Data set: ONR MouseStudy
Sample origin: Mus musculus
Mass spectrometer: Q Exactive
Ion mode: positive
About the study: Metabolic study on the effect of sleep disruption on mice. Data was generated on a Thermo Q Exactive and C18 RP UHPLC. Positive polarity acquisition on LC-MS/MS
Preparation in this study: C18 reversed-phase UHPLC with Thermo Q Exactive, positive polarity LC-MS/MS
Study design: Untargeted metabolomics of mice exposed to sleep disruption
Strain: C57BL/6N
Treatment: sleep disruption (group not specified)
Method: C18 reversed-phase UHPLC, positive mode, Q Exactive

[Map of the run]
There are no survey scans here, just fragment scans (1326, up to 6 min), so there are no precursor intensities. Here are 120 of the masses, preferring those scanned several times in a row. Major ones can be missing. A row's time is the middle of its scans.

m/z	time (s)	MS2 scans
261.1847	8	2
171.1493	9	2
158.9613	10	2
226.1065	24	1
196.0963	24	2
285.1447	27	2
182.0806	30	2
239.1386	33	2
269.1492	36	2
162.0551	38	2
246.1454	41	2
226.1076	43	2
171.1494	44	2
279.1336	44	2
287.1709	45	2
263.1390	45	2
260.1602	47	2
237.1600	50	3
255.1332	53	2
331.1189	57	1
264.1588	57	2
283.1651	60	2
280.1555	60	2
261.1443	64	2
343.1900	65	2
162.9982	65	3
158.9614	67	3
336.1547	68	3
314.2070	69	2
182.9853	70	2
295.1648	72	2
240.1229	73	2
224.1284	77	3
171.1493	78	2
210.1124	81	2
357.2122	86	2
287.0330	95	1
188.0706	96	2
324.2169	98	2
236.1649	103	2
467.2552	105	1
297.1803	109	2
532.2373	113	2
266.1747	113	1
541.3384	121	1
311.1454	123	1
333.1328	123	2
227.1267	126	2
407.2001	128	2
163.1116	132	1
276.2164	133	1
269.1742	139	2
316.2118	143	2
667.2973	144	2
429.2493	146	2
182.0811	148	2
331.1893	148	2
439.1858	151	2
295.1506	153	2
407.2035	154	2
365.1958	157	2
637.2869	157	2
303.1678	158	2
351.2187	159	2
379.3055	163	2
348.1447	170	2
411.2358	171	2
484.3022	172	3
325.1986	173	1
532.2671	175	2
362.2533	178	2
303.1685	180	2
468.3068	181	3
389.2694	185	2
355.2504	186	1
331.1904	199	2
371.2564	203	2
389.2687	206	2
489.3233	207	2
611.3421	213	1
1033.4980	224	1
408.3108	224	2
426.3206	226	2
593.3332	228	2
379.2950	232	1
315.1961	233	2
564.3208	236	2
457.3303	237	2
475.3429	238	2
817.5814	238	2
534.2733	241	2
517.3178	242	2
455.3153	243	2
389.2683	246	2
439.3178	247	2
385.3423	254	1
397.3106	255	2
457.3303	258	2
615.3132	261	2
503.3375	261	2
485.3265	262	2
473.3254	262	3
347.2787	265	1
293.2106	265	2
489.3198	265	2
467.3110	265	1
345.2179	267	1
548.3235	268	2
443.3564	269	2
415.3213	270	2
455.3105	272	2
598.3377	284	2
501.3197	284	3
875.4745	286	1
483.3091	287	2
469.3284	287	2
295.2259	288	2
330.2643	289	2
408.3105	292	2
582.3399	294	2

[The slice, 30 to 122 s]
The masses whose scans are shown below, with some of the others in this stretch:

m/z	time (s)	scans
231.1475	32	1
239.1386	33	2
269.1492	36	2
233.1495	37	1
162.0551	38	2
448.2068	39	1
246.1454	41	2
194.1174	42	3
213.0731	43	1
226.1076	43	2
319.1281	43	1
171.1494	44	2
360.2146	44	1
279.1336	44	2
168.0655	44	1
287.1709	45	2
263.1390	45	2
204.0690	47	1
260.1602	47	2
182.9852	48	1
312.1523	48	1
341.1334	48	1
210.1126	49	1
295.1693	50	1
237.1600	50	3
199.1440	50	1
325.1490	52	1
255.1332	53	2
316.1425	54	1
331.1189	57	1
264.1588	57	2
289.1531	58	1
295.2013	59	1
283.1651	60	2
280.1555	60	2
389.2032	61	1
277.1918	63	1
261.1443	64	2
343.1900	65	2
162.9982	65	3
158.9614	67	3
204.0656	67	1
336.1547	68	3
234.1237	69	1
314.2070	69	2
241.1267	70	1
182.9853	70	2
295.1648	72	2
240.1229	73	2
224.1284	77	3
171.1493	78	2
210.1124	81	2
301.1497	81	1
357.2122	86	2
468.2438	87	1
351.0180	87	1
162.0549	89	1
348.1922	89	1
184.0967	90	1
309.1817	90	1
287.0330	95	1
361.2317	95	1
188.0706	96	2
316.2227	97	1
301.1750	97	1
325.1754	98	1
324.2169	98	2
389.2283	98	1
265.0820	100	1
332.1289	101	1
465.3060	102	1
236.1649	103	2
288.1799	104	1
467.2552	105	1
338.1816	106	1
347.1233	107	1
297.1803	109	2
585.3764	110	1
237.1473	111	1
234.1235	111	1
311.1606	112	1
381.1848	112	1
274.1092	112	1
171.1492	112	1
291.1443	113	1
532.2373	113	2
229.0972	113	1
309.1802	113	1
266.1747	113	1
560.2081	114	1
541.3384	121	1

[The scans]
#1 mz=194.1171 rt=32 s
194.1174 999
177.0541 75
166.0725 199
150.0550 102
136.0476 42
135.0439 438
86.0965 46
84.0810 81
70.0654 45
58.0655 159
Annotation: C11H16NO2+; most likely C11H15NO2 as [M+H]+. No structure assigned.
Peak formulas, by exact mass: 194.1174: C11H16NO2+ precursor; 150.0550: C8H8NO2+ loss of C3H8; 135.0439: C8H7O2+ loss of C3H9N; 86.0965: C5H12N+; 84.0810: C5H10N+; 70.0654: C4H8N+; 58.0655: C3H8N+

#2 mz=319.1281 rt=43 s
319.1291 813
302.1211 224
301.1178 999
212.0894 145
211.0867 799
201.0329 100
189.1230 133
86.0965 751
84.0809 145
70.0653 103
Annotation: C16H19N2O5+; most likely C16H18N2O5 as [M+H]+. No structure assigned.
Possible structures for C16H18N2O5 [M+H]+ (probability): 1-(9H-pyrido[3,4-b]indol-1-yl)pentane-1,2,3,4,5-pentol, OCC(O)C(O)C(O)C(O)c1nccc2c1[nH]c1ccccc12 (in silico) (0.11); OCc1cc2c([nH]c3ccccc32)c(C(O)C(O)C(O)CO)n1 (0.06); 1-(1H-perimidin-2-yl)pentane-1,2,3,4,5-pentol, OCC(O)C(O)C(O)C(O)C1=Nc2cccc3cccc(c23)N1 (0.04); other (0.79)
Peak formulas, by exact mass: 319.1291: C16H19N2O5+ precursor; 301.1178: C16H17N2O4+ loss of H2O; 211.0867: C13H11N2O+; 86.0965: C5H12N+; 84.0809: C5H10N+; 70.0653: C4H8N+

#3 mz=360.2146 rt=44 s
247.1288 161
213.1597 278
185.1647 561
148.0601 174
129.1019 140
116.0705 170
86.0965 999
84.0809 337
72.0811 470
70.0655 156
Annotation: C16H30N3O6+; most likely C16H29N3O6 as [M+H]+. No structure assigned.
Possible structures for C16H29N3O6 [M+H]+ (probability): Leu-Val-Glu, CC(C)CC(N)C(=O)NC(C(=O)NC(CCC(=O)O)C(=O)O)C(C)C (0.07); Val-Leu-Glu, CC(C)CC(NC(=O)C(N)C(C)C)C(=O)NC(CCC(=O)O)C(=O)O (0.06); other (0.87)
Peak formulas, by exact mass: 247.1288: C10H19N2O5+; 213.1597: C11H21N2O2+; 185.1647: C10H21N2O+; 148.0601: C5H10NO4+; 129.1019: C6H13N2O+; 116.0705: C5H10NO2+; 86.0965: C5H12N+; 84.0809: C5H10N+; 72.0811: C4H10N+; 70.0655: C4H8N+

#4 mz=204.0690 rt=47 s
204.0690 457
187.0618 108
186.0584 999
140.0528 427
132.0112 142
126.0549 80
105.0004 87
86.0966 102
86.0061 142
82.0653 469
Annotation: Composition C8H14NO3S+; not identified further.
Peak formulas, by exact mass: 204.0690: C8H14NO3S+ precursor; 186.0584: C8H12NO2S+ loss of H2O; 140.0528: C7H10NS+ loss of CH2O2 + H2O; 132.0112: C4H6NO2S+ loss of C4H8O; 126.0549: C6H8NO2+ loss of C2H6OS; 105.0004: C3H5O2S+ loss of C5H9NO; 86.0966: C5H12N+; 86.0061: C3H4NS+; 82.0653: C5H8N+

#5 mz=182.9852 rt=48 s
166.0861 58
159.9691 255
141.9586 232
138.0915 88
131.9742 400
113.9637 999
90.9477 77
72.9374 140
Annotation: Likely inorganic or metal-containing ion.

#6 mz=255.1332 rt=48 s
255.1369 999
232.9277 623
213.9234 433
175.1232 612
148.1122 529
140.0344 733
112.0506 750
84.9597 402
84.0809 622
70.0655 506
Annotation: By mass alone: 148.1122 C10H14N+, 140.0344 C6H6NO3+, 84.0809 C5H10N+, 70.0655 C4H8N+. Commonly read as 84.0809 (lysine or pipecolate immonium), 70.0655 (proline immonium), though other structures fit. No formula scored well. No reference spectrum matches.

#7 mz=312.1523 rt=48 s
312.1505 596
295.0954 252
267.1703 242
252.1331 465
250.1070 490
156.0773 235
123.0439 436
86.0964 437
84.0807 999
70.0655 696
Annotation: By mass alone: 86.0964 C5H12N+, 84.0807 C5H10N+, 70.0655 C4H8N+. Commonly read as 86.0964 (leucine or isoleucine immonium), 84.0807 (lysine or pipecolate immonium), 70.0655 (proline immonium), though other structures fit. No formula scored well. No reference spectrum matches.

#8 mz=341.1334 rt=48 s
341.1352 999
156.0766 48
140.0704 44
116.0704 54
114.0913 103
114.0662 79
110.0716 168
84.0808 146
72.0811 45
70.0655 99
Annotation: By mass alone: 156.0766 C6H10N3O2+, 116.0704 C5H10NO2+, 114.0662 C4H8N3O+, 84.0808 C5H10N+, 72.0811 C4H10N+, 70.0655 C4H8N+. Commonly read as 84.0808 (lysine or pipecolate immonium), 70.0655 (proline immonium), though other structures fit. No formula scored well. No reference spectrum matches.

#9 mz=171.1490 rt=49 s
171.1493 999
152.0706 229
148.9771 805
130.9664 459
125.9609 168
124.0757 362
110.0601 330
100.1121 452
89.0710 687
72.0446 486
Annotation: C9H19N2O+; most likely C9H18N2O as [M+H]+. No structure assigned.

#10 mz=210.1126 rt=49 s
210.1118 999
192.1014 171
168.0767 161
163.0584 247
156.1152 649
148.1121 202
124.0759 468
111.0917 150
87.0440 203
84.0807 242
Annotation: C11H16NO3+; most likely C11H15NO3 as [M+H]+. No structure assigned.
Peak formulas, by exact mass: 210.1118: C11H16NO3+ precursor; 192.1014: C11H14NO2+ loss of H2O; 148.1121: C10H14N+ loss of CH2O3; 124.0759: C7H10NO+ loss of C4H6O2; 87.0440: C4H7O2+; 84.0807: C5H10N+

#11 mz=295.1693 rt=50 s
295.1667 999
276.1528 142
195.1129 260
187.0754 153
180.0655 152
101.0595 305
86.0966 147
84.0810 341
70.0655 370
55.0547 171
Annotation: By mass alone: 86.0966 C5H12N+, 84.0810 C5H10N+, 70.0655 C4H8N+, 55.0547 C4H7+. Commonly read as 86.0966 (leucine or isoleucine immonium), 84.0810 (lysine or pipecolate immonium), 70.0655 (proline immonium), though other structures fit. No formula scored well. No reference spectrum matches.

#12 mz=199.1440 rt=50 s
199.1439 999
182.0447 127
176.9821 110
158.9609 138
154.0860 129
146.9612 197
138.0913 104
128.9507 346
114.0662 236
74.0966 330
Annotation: Ion formula probably C10H19N2O2+.

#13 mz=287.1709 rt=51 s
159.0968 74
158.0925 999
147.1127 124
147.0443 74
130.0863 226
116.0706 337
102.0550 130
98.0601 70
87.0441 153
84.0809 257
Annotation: Ion formula probably C12H23N4O4+. This ion alone may not settle the call.
Peak formulas, by exact mass: 158.0925: C6H12N3O2+; 147.1127: C6H15N2O2+; 147.0443: C9H7O2+; 130.0863: C6H12NO2+; 116.0706: C5H10NO2+; 102.0550: C4H8NO2+; 98.0601: C5H8NO+; 87.0441: C4H7O2+; 84.0809: C5H10N+

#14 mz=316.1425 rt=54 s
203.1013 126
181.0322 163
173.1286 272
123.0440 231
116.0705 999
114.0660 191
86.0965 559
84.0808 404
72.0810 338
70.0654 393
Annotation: By mass alone: 173.1286 C8H17N2O2+, 116.0705 C5H10NO2+, 114.0660 C4H8N3O+, 86.0965 C5H12N+, 84.0808 C5H10N+, 72.0810 C4H10N+, 70.0654 C4H8N+. Commonly read as 86.0965 (leucine or isoleucine immonium), 84.0808 (lysine or pipecolate immonium), 70.0654 (proline immonium), though other structures fit. No formula scored well. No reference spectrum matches.

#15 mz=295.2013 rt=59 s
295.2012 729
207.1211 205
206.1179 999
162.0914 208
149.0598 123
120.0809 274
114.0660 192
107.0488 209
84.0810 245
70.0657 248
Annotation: Composition C16H27N2O3+; not identified further. A better scan would help confirm this.
Possible structures for C16H23NO3 [M+NH4]+ (probability): Phe-C7:0, CCCCCCC(=O)NC(Cc1ccccc1)C(=O)O (0.13); other (0.87)
Peak formulas, by exact mass: 295.2012: C16H27N2O3+ precursor; 206.1179: C12H16NO2+ loss of C4H11NO; 162.0914: C10H12NO+; 149.0598: C9H9O2+; 120.0809: C8H10N+; 107.0488: C7H7O+; 84.0810: C5H10N+; 70.0657: C4H8N+

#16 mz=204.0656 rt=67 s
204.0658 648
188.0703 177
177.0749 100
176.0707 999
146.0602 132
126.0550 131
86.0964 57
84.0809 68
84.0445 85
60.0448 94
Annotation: C11H10NO3+; most likely C11H9NO3 as [M+H]+. No structure assigned.
Peak formulas, by exact mass: 204.0658: C11H10NO3+ precursor; 176.0707: C10H10NO2+ loss of CO; 146.0602: C9H8NO+ loss of C2H2O2; 84.0445: C4H6NO+

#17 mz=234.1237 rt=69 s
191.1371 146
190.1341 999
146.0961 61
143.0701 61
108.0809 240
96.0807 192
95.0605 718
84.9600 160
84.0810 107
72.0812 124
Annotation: Ion formula probably C12H16N3O2+.
Possible structures for C12H15N3O2 [M+H]+ (probability): Cc1ccc(C)n1C(Cc1cnc[nH]1)C(=O)O (0.41); Cc1cc(C(=O)O)c(C)n1CCc1cnc[nH]1 (0.09); other (0.50)
Peak formulas, by exact mass: 190.1341: C11H16N3+ loss of CO2; 146.0961: C10H12N+ loss of C2H4N2O2; 108.0809: C7H10N+; 96.0807: C6H10N+; 95.0605: C5H7N2+; 84.0810: C5H10N+; 72.0812: C4H10N+

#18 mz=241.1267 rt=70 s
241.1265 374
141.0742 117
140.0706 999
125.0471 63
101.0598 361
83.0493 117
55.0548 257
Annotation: Ion formula probably C12H18NO4+. The selected precursor is its M+1 isotope peak.

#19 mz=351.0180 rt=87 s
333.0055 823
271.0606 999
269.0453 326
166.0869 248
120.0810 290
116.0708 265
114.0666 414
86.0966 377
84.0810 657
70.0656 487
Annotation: Losses from the precursor: SO3 to 271.0606. By mass alone: 120.0810 C8H10N+, 116.0708 C5H10NO2+, 86.0966 C5H12N+, 84.0810 C5H10N+, 70.0656 C4H8N+. Commonly read as 120.0810 (phenylalanine immonium), 86.0966 (leucine or isoleucine immonium), 84.0810 (lysine or pipecolate immonium), though other structures fit. No formula scored well. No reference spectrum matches.

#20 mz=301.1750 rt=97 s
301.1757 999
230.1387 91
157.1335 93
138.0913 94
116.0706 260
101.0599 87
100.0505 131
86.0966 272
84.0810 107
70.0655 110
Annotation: C14H25N2O5+; most likely C14H24N2O5 as [M+H]+. No structure assigned.
Peak formulas, by exact mass: 301.1757: C14H25N2O5+ precursor; 230.1387: C11H20NO4+ loss of C3H5NO; 157.1335: C8H17N2O+; 138.0913: C8H12NO+; 116.0706: C5H10NO2+; 101.0599: C5H9O2+; 86.0966: C5H12N+; 84.0810: C5H10N+; 70.0655: C4H8N+

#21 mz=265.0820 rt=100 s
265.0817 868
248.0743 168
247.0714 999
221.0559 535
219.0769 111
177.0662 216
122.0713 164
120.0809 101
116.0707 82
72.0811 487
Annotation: Composition C12H13N2O5+; not identified further.
Peak formulas, by exact mass: 265.0817: C12H13N2O5+ precursor; 247.0714: C12H11N2O4+ loss of H2O; 221.0559: C10H9N2O4+ loss of C2H4O; 219.0769: C11H11N2O3+ loss of CH2O2; 177.0662: C9H9N2O2+ loss of C3H4O3; 120.0809: C8H10N+

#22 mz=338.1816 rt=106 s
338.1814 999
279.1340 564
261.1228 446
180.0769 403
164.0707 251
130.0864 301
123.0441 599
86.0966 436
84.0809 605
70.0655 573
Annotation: C15H24N5O4+; most likely C15H23N5O4 as [M+H]+. No structure assigned.
Possible structures for C15H23N5O4 [M+H]+ (probability): Kyotorphin, N=C(N)NCCCC(NC(=O)C(N)Cc1ccc(O)cc1)C(=O)O (0.34); Arginyltyrosine, N=C(N)NCCCC(N)C(=O)NC(Cc1ccc(O)cc1)C(=O)O (0.09); other (0.57)
Peak formulas, by exact mass: 338.1814: C15H24N5O4+ precursor; 279.1340: C14H19N2O4+ loss of CH5N3; 261.1228: C14H17N2O3+ loss of CH7N3O; 180.0769: C8H10N3O2+; 164.0707: C9H10NO2+; 130.0864: C6H12NO2+; 123.0441: C7H7O2+; 86.0966: C5H12N+; 84.0809: C5H10N+; 70.0655: C4H8N+

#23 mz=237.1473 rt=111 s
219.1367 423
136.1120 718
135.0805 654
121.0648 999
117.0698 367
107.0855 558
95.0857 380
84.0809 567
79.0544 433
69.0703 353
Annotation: Losses from the precursor: H2O to 219.1367. By mass alone: 135.0805 C9H11O+, 121.0648 C8H9O+, 117.0698 C9H9+, 107.0855 C8H11+, 95.0857 C7H11+, 84.0809 C5H10N+, 79.0544 C6H7+, 69.0703 C5H9+. Commonly read as 84.0809 (lysine or pipecolate immonium), though other structures fit. No formula scored well. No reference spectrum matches.

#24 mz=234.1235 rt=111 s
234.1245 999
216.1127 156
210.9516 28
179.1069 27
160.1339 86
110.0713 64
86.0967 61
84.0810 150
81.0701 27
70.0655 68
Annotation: Ion formula probably C12H16N3O2+. A better scan would help confirm this.
Peak formulas, by exact mass: 234.1245: C12H16N3O2+ precursor; 216.1127: C12H14N3O+ loss of H2O; 179.1069: C11H15O2+ loss of CHN3; 110.0713: C5H8N3+; 86.0967: C5H12N+; 84.0810: C5H10N+; 81.0701: C6H9+; 70.0655: C4H8N+

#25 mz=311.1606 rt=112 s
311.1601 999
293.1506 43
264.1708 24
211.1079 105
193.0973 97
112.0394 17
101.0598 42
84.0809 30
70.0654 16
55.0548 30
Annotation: Ion formula probably C15H23N2O5+.
Possible structures for C15H22N2O5 [M+H]+ (probability): 5-[[3-(4-carboxybutoxy)-2-pyridinyl]amino]pentanoic acid, O=C(O)CCCCNc1ncccc1OCCCCC(=O)O (0.31); O=C(O)CCCCN(CCCCC(=O)O)c1ncccc1O (in silico) (0.03); other (0.66)
Peak formulas, by exact mass: 311.1601: C15H23N2O5+ precursor; 293.1506: C15H21N2O4+ loss of H2O; 211.1079: C10H15N2O3+; 193.0973: C10H13N2O2+; 112.0394: C5H6NO2+; 101.0598: C5H9O2+; 84.0809: C5H10N+; 70.0654: C4H8N+; 55.0548: C4H7+

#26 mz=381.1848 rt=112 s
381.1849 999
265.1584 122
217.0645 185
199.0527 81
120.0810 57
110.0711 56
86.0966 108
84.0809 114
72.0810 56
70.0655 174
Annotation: Ion formula probably C18H26N3O6+. The selected precursor is its M+1 isotope peak.

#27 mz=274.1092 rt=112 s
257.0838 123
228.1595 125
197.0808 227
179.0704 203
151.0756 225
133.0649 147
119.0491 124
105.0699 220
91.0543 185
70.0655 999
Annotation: Ion formula probably C12H20NO4S+. A better scan would help confirm this.
Peak formulas, by exact mass: 257.0838: C12H17O4S+ loss of NH3; 197.0808: C10H13O4+ loss of C2H7NS; 179.0704: C10H11O3+; 151.0756: C9H11O2+; 133.0649: C9H9O+; 119.0491: C8H7O+; 105.0699: C8H9+; 91.0543: C7H7+; 70.0655: C4H8N+

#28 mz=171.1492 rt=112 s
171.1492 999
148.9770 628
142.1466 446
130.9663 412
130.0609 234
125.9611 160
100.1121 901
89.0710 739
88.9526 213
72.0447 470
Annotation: C9H19N2O+; most likely C9H18N2O as [M+H]+. No structure assigned.
Possible structures for C9H18N2O [M+H]+ (probability): 3-Cyclohexyl-1,1-dimethylurea, CN(C)C(=O)NC1CCCCC1 (0.13); 1-Cyclohexyl-3-ethylurea, CCNC(=O)NC1CCCCC1 (0.03); other (0.84)
Peak formulas, by exact mass: 171.1492: C9H19N2O+ precursor; 100.1121: C6H14N+ loss of C3H5NO; 89.0710: C3H9N2O+ loss of C6H10; 72.0447: C3H6NO+ loss of C6H13N

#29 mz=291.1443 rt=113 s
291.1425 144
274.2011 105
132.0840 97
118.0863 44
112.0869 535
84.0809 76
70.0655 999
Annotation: Ion formula probably C14H19N4O3+. The call may need more than this one scan.
Peak formulas, by exact mass: 291.1425: C14H19N4O3+ precursor; 118.0863: C5H12NO2+; 112.0869: C5H10N3+; 84.0809: C5H10N+; 70.0655: C4H8N+

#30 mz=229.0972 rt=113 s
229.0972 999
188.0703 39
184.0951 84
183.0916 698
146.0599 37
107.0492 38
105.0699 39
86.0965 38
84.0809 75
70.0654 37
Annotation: Ion formula probably C13H13N2O2+.
Possible structures for C13H12N2O2 [M+H]+ (probability): CC1=NC(C(=O)O)Cc2c1[nH]c1ccccc21 (0.32); other (0.68)
Peak formulas, by exact mass: 229.0972: C13H13N2O2+ precursor; 188.0703: C11H10NO2+ loss of C2H3N; 183.0916: C12H11N2+ loss of CH2O2; 146.0599: C9H8NO+ loss of C4H5NO; 107.0492: C7H7O+; 105.0699: C8H9+; 70.0654: C4H8N+

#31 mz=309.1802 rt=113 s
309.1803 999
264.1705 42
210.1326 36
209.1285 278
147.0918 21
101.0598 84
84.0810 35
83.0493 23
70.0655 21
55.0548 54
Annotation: Ion formula probably C16H25N2O4+.
Peak formulas, by exact mass: 309.1803: C16H25N2O4+ precursor; 209.1285: C11H17N2O2+; 147.0918: C9H11N2+; 101.0598: C5H9O2+; 84.0810: C5H10N+; 83.0493: C5H7O+; 70.0655: C4H8N+; 55.0548: C4H7+

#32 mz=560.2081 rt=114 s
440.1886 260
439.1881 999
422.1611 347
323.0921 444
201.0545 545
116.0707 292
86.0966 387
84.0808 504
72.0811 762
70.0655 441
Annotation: By mass alone: 116.0707 C5H10NO2+, 86.0966 C5H12N+, 84.0808 C5H10N+, 72.0811 C4H10N+, 70.0655 C4H8N+. Commonly read as 86.0966 (leucine or isoleucine immonium), 84.0808 (lysine or pipecolate immonium), 70.0655 (proline immonium), though other structures fit. No formula scored well. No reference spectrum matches.

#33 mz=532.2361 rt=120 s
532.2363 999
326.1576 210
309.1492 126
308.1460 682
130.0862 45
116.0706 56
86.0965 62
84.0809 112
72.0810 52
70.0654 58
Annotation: By mass alone: 116.0706 C5H10NO2+, 86.0965 C5H12N+, 84.0809 C5H10N+, 72.0810 C4H10N+, 70.0654 C4H8N+. Commonly read as 84.0809 (lysine or pipecolate immonium), though other structures fit. No formula scored well. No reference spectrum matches.

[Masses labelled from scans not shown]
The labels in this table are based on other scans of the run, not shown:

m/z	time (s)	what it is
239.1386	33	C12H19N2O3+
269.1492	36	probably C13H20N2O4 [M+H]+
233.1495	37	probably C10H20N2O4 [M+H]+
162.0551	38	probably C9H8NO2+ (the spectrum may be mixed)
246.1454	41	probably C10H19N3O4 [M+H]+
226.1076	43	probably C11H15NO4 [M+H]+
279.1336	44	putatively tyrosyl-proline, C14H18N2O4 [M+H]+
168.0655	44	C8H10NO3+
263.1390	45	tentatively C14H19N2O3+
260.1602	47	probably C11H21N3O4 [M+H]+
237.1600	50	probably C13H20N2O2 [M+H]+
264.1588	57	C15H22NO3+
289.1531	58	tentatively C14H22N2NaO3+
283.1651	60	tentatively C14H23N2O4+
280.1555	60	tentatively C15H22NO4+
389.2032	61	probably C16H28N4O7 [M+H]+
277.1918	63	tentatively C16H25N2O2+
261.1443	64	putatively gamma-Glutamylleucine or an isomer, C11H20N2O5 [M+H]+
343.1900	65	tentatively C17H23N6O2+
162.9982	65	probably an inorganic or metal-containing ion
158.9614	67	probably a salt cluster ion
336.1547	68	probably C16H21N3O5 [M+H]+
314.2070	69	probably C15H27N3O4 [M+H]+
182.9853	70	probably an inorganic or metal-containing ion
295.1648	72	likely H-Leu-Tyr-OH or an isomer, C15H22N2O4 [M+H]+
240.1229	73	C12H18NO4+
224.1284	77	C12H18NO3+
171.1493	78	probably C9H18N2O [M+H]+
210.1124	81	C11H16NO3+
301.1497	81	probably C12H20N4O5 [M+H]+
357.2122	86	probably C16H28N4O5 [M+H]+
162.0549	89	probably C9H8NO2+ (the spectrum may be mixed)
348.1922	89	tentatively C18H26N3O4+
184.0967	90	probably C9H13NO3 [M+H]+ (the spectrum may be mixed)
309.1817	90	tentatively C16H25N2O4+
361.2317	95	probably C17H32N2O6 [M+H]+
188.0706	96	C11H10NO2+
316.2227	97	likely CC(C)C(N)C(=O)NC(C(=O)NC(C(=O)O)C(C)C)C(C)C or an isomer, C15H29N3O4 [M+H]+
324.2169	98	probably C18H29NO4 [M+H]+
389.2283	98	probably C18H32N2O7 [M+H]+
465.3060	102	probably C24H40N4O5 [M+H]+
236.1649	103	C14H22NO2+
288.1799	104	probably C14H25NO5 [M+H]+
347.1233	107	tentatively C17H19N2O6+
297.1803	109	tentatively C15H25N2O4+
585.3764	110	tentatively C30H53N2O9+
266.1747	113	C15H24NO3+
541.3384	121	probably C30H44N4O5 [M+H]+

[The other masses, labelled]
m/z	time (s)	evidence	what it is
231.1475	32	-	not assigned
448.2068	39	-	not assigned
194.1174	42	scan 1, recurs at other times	probably C11H15NO2 [M+H]+ (perhaps background, or a peak's tail)
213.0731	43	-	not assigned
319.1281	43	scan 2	probably C16H18N2O5 [M+H]+
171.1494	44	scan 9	probably C9H18N2O [M+H]+
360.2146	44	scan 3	probably C16H29N3O6 [M+H]+
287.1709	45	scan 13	tentatively C12H23N4O4+
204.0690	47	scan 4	C8H14NO3S+
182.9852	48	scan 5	probably an inorganic or metal-containing ion
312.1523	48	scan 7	not assigned
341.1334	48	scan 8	not assigned
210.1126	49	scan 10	probably C11H15NO3 [M+H]+
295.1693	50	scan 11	not assigned
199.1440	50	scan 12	tentatively C10H19N2O2+
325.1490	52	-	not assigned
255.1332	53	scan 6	not assigned
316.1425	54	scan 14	not assigned
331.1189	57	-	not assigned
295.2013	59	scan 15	probably C16H27N2O3+
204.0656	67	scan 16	probably C11H9NO3 [M+H]+
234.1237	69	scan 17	tentatively C12H16N3O2+
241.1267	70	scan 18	perhaps an isotope peak of C12H18NO4+
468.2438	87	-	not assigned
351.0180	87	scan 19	not assigned
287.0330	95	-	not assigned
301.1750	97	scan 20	probably C14H24N2O5 [M+H]+
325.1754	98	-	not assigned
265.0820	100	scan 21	C12H13N2O5+
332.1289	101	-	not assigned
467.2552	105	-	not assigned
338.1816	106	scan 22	probably C15H23N5O4 [M+H]+
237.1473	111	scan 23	not assigned
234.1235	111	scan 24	tentatively C12H16N3O2+
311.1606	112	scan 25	tentatively C15H23N2O5+
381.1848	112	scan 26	perhaps an isotope peak of C18H26N3O6+
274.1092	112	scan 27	tentatively C12H20NO4S+
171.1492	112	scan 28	probably C9H18N2O [M+H]+
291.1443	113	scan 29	tentatively C14H19N4O3+
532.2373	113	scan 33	not assigned
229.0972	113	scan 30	tentatively C13H13N2O2+
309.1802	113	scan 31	tentatively C16H25N2O4+
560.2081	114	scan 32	not assigned